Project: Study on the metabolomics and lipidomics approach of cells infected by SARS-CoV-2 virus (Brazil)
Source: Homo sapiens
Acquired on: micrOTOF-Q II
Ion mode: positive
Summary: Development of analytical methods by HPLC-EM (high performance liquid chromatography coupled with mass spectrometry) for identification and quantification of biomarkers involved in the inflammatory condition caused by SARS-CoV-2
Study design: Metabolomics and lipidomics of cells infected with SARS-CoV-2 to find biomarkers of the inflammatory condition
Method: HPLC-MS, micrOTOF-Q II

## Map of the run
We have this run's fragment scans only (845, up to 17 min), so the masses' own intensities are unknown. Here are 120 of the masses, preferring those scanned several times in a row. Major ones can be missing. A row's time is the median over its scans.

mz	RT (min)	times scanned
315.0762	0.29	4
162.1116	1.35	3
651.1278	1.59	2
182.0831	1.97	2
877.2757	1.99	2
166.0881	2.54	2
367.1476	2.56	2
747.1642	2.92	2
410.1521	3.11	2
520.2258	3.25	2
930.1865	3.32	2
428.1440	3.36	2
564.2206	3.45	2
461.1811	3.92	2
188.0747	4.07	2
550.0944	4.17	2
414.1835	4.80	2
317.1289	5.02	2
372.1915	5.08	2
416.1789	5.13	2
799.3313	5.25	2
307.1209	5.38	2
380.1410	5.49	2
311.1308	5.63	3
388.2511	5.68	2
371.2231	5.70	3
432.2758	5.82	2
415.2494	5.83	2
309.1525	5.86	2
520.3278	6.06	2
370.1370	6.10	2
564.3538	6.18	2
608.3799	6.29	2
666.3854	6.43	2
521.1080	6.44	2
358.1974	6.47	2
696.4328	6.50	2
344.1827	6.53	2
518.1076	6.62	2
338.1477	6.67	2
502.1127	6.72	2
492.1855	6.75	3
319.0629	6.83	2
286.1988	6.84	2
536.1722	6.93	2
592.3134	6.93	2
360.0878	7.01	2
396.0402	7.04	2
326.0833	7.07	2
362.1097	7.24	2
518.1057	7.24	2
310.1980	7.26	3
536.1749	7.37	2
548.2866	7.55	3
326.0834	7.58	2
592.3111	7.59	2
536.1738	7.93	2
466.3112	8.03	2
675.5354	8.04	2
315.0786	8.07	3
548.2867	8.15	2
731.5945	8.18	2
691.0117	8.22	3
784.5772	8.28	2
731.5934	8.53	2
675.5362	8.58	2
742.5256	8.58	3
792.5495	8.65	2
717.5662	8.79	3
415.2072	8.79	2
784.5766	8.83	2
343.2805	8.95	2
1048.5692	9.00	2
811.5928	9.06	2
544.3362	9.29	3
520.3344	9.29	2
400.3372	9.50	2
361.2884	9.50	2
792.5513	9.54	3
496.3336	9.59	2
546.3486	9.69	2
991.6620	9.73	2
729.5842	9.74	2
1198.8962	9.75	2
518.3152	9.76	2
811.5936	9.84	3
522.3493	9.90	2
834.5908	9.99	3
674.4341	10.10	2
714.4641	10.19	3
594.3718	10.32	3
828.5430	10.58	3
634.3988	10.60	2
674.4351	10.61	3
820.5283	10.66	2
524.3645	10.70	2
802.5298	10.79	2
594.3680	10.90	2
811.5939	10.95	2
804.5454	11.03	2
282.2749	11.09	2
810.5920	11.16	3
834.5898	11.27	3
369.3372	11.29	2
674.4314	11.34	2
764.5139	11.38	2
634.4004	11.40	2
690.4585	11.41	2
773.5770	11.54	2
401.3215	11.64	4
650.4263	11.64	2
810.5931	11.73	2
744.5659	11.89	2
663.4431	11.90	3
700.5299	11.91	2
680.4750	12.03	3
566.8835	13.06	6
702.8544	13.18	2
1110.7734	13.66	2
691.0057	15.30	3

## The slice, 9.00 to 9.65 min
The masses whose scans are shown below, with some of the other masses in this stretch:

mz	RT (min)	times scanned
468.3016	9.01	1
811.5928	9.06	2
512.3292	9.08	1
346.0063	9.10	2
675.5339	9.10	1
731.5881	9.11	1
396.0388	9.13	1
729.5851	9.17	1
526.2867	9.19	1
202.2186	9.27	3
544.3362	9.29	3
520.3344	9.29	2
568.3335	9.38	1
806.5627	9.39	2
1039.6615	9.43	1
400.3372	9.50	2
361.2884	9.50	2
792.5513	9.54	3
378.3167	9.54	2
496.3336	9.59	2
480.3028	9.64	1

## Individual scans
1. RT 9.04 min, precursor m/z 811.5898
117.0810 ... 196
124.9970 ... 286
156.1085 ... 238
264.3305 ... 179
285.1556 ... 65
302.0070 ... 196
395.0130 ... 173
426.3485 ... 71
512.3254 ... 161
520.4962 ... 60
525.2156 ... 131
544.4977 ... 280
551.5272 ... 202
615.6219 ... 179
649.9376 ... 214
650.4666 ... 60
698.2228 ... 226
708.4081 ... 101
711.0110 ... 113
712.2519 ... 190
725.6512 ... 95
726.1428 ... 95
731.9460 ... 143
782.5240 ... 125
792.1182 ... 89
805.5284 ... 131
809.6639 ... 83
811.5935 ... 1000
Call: Ion formula probably C45H84N2O8P+.

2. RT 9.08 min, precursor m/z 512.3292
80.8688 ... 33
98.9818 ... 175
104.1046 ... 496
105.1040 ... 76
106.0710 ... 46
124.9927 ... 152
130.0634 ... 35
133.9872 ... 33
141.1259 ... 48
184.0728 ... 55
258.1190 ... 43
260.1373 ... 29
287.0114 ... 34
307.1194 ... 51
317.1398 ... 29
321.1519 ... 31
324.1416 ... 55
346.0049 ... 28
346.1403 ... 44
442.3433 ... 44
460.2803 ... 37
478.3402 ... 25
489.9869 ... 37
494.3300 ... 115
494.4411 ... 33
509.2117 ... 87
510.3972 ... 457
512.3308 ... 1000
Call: Ion formula probably C24H51NO8P+. Much of the strong signal is not assigned to this ion.

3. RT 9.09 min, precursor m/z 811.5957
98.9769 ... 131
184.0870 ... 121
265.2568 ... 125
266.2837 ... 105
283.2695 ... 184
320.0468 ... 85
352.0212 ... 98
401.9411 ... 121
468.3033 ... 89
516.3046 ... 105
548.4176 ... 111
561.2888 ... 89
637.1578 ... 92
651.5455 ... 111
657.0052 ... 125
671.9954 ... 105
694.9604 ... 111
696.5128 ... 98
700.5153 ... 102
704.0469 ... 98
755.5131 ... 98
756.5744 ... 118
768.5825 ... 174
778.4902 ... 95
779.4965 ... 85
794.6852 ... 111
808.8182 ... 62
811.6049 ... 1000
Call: Ion formula probably C46H85NO8P+. The selected precursor is its M+1 isotope peak.

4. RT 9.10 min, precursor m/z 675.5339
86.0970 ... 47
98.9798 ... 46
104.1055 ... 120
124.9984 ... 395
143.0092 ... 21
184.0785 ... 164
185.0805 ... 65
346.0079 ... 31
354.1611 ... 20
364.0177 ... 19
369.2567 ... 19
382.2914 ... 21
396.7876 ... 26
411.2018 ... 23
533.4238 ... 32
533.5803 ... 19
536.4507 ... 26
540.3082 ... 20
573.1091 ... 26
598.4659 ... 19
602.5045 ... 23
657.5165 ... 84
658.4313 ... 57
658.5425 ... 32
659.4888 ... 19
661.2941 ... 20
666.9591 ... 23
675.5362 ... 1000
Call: Likely formula C37H75N2O6P ([M+H]+, ion C37H76N2O6P+). A better scan would help confirm this.

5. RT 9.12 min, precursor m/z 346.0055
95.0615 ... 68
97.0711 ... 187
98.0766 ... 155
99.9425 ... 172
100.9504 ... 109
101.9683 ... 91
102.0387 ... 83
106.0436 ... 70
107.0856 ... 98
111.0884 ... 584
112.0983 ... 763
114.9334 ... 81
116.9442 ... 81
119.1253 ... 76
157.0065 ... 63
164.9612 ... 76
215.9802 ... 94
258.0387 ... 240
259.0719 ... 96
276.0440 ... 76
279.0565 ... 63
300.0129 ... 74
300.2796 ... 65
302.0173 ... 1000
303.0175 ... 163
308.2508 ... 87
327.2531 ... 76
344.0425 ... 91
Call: Losses from the precursor: CO2 to 302.0173. Low-mass fragments fit 107.0856 C8H11+.

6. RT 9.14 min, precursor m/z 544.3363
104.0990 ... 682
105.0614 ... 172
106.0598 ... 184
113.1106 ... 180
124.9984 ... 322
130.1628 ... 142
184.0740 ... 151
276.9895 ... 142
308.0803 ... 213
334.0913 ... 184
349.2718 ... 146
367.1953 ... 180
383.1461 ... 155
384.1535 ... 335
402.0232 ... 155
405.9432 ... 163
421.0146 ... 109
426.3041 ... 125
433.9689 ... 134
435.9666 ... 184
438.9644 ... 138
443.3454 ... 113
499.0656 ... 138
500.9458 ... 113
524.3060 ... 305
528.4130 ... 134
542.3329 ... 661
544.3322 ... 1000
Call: Ion formula probably C28H51NO7P+. Much of the strong signal is not assigned to this ion.

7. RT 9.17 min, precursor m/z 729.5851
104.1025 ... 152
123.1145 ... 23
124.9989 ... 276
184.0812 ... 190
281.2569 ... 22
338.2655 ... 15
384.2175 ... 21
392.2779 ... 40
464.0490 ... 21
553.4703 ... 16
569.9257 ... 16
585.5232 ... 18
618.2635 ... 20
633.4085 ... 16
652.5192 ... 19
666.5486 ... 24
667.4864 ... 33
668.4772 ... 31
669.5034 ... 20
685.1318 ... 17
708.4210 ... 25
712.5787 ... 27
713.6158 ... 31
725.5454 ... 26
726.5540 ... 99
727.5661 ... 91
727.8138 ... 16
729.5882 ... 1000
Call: Likely the lipid SM 36:2;O2 (C41H81N2O6P, [M+H]+).

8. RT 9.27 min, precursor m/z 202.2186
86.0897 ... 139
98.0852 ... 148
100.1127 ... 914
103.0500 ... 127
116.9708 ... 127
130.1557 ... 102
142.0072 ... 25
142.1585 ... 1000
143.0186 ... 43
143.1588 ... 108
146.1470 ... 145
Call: Low-mass fragments fit 100.1127 C6H14N+.

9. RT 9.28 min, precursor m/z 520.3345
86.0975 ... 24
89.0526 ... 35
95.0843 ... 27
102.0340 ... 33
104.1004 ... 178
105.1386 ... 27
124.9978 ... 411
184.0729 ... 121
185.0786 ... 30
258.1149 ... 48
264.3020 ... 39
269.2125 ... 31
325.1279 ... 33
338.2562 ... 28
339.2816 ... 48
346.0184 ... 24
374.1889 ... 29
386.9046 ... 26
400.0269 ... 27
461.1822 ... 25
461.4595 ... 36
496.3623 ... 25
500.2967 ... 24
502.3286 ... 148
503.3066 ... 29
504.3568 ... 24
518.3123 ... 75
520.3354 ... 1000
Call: Peaks explained: 502.3286 C26H49NO6P+, 184.0729 C5H15NO4P+, 102.0340 C7H4N+. Likely formula C26H50NO7P ([M+H]+, ion C26H51NO7P+).

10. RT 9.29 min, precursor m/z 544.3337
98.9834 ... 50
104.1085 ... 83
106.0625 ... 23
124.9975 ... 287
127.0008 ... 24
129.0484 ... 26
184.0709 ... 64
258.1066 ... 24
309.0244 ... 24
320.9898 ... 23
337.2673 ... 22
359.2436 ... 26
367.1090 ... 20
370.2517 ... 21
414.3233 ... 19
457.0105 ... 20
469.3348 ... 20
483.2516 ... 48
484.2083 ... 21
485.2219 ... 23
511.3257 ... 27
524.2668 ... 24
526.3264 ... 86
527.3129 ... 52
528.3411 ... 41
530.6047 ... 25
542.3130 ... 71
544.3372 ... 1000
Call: Losses from the precursor: H2O to 526.3264. Ion formula probably C28H51NO7P+.

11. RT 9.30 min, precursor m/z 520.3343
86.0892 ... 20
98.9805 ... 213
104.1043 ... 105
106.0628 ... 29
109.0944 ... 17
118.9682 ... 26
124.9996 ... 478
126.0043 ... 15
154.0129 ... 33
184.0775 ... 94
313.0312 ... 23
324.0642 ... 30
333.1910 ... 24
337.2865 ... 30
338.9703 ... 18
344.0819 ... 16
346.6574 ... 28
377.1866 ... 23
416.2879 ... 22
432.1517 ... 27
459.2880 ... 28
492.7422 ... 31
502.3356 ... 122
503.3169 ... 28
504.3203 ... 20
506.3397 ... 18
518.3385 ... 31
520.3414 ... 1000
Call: Assigned ions: 459.2880 C24H44O6P+, 416.2879 C22H43NO4P+, 154.0129 C6H4NO4+, 124.9996 C2H6O4P+. Composition C26H51NO7P+; not identified further.

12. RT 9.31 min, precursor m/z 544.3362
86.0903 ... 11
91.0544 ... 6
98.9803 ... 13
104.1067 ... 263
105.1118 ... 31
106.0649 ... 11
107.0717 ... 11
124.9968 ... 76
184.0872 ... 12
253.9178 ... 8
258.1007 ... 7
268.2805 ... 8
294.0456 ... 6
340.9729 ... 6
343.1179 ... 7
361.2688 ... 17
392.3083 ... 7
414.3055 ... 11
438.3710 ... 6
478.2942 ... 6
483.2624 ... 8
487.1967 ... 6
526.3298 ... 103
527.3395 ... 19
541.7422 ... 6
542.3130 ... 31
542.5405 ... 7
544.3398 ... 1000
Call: Losses from the precursor: H2O to 526.3298. Fragments: 526.3298 C28H49NO6P+, 104.1067 C5H14NO+. Ion formula probably C28H51NO7P+. Class: Glycerophospholipids.

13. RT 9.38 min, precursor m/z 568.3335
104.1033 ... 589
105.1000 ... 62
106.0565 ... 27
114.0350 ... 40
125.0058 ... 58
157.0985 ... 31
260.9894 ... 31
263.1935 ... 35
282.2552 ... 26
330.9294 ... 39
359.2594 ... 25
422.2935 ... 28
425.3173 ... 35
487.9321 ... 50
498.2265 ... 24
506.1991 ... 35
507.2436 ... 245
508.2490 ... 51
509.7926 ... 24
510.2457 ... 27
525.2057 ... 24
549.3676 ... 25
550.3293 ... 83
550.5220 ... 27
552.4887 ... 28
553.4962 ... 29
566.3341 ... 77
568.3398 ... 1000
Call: Assigned ions: 550.3293 C30H49NO6P+, 425.3173 C25H46O3P+. Ion formula probably C30H51NO7P+.

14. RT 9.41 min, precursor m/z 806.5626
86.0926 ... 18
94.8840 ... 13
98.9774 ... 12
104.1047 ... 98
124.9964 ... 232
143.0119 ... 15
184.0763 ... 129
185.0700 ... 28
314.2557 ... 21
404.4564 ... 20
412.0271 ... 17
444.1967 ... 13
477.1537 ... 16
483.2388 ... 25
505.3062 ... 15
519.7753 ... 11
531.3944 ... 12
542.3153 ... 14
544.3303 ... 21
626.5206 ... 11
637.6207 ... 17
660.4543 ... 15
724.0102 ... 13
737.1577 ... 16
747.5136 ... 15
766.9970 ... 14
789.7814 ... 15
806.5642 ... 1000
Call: Composition C46H81NO8P+; not identified further. A better scan would help confirm this.

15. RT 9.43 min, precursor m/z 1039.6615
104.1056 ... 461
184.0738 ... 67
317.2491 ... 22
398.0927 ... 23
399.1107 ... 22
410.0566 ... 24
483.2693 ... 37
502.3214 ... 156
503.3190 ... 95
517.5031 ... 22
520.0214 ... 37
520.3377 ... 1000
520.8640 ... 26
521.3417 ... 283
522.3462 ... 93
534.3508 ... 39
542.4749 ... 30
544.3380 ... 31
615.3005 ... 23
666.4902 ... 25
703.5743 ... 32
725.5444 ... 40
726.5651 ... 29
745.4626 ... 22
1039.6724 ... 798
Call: Ion formula probably C52H101N2O14P2+.

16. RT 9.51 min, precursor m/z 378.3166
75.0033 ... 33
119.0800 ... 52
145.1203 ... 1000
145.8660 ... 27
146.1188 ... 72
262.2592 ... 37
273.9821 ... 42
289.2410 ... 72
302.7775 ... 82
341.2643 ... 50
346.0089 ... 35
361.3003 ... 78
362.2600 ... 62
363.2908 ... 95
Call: Ion formula probably C20H44NO5+. A better scan would help confirm this. Much of the strong signal is not assigned to this ion.

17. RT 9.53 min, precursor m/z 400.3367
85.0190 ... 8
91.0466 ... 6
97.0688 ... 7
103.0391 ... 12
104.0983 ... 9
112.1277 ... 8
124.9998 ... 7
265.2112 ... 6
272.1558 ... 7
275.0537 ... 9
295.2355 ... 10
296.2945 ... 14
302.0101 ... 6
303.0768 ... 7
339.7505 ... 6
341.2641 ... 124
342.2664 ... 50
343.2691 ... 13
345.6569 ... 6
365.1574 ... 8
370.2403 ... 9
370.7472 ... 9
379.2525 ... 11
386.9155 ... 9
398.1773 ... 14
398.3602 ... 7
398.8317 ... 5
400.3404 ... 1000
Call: Losses from the precursor: C3H9N to 341.2641. Ion formula probably C23H46NO4+.

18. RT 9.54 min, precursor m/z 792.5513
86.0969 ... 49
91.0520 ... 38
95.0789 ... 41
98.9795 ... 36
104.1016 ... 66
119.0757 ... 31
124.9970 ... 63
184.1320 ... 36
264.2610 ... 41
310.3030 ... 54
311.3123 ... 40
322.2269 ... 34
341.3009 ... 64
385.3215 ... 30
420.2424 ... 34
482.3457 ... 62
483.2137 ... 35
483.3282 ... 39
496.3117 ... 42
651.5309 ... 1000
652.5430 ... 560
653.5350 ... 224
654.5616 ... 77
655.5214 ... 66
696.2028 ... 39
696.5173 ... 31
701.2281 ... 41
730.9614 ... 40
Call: Fragments are those of a phosphatidylethanolamine. Mass fits PE 40:6, C45H78NO8P, as [M+H]+.

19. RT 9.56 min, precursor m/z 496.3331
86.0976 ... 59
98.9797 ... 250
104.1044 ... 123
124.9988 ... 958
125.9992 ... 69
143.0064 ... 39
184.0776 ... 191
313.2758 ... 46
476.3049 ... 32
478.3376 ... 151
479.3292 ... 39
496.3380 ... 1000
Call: Ion formula probably C24H51NO7P+. A better scan would help confirm this.

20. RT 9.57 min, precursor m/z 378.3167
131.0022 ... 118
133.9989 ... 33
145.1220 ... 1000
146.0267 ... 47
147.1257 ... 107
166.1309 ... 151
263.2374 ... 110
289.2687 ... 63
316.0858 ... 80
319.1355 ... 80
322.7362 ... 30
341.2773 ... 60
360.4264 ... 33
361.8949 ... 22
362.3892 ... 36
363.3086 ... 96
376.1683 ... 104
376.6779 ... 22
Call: Likely formula C20H40O5 ([M+NH4]+, ion C20H44NO5+). A better scan would help confirm this.
Chance of each structure: 1,6,11,16,21-pentaoxacyclopentacosane, C1CCOCCCCOCCCCOCCCCOCCCCOC1 as [M+NH4]+ 0.44 | 4-[4-[4-[4-(4-aminobutoxy)butoxy]butoxy]butoxy]butan-1-ol, NCCCCOCCCCOCCCCOCCCCOCCCCO as [M+H]+ 0.04 | none of these 0.52

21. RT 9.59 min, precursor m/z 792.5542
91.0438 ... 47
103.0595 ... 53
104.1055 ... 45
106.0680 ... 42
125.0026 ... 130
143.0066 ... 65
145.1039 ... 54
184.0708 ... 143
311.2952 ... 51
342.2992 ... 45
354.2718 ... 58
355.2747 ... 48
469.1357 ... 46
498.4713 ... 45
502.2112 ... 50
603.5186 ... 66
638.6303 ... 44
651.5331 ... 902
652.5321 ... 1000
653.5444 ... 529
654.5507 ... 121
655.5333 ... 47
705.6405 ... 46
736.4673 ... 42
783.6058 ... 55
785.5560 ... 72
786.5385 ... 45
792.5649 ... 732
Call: Ion formula probably C45H79NO8P+. Class: Glycerophospholipids. A better scan would help confirm this.

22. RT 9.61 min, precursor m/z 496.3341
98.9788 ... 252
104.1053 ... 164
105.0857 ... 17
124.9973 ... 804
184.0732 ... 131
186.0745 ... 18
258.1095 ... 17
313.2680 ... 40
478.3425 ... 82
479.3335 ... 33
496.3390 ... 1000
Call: Composition C24H51NO7P+; not identified further. A better scan would help confirm this.

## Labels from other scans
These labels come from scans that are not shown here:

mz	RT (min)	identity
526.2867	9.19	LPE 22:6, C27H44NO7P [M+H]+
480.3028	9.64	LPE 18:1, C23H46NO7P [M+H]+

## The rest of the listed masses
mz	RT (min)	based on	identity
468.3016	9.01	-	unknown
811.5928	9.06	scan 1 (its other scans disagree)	tentatively C45H84N2O8P+
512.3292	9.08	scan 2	tentatively C24H51NO8P+ (the spectrum may be mixed)
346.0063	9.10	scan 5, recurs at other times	unknown (perhaps background, or a peak's tail)
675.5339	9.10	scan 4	probably C37H75N2O6P [M+H]+
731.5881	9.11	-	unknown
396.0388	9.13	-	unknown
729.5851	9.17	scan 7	likely SM 36:2;O2, C41H81N2O6P [M+H]+
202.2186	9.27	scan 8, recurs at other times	unknown (perhaps background, or a peak's tail)
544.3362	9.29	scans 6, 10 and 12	tentatively C28H51NO7P+ (the spectrum may be mixed)
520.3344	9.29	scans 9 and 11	probably C26H50NO7P [M+H]+
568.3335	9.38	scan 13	tentatively C30H51NO7P+
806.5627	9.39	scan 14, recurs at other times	probably C46H81NO8P+ (perhaps background, or a peak's tail)
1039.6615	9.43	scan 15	tentatively C52H101N2O14P2+
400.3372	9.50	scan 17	tentatively C23H46NO4+
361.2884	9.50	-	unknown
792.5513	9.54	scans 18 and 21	PE 40:6, C45H78NO8P [M+H]+
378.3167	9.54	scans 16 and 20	probably C20H40O5 [M+NH4]+
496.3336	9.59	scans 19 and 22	tentatively C24H51NO7P+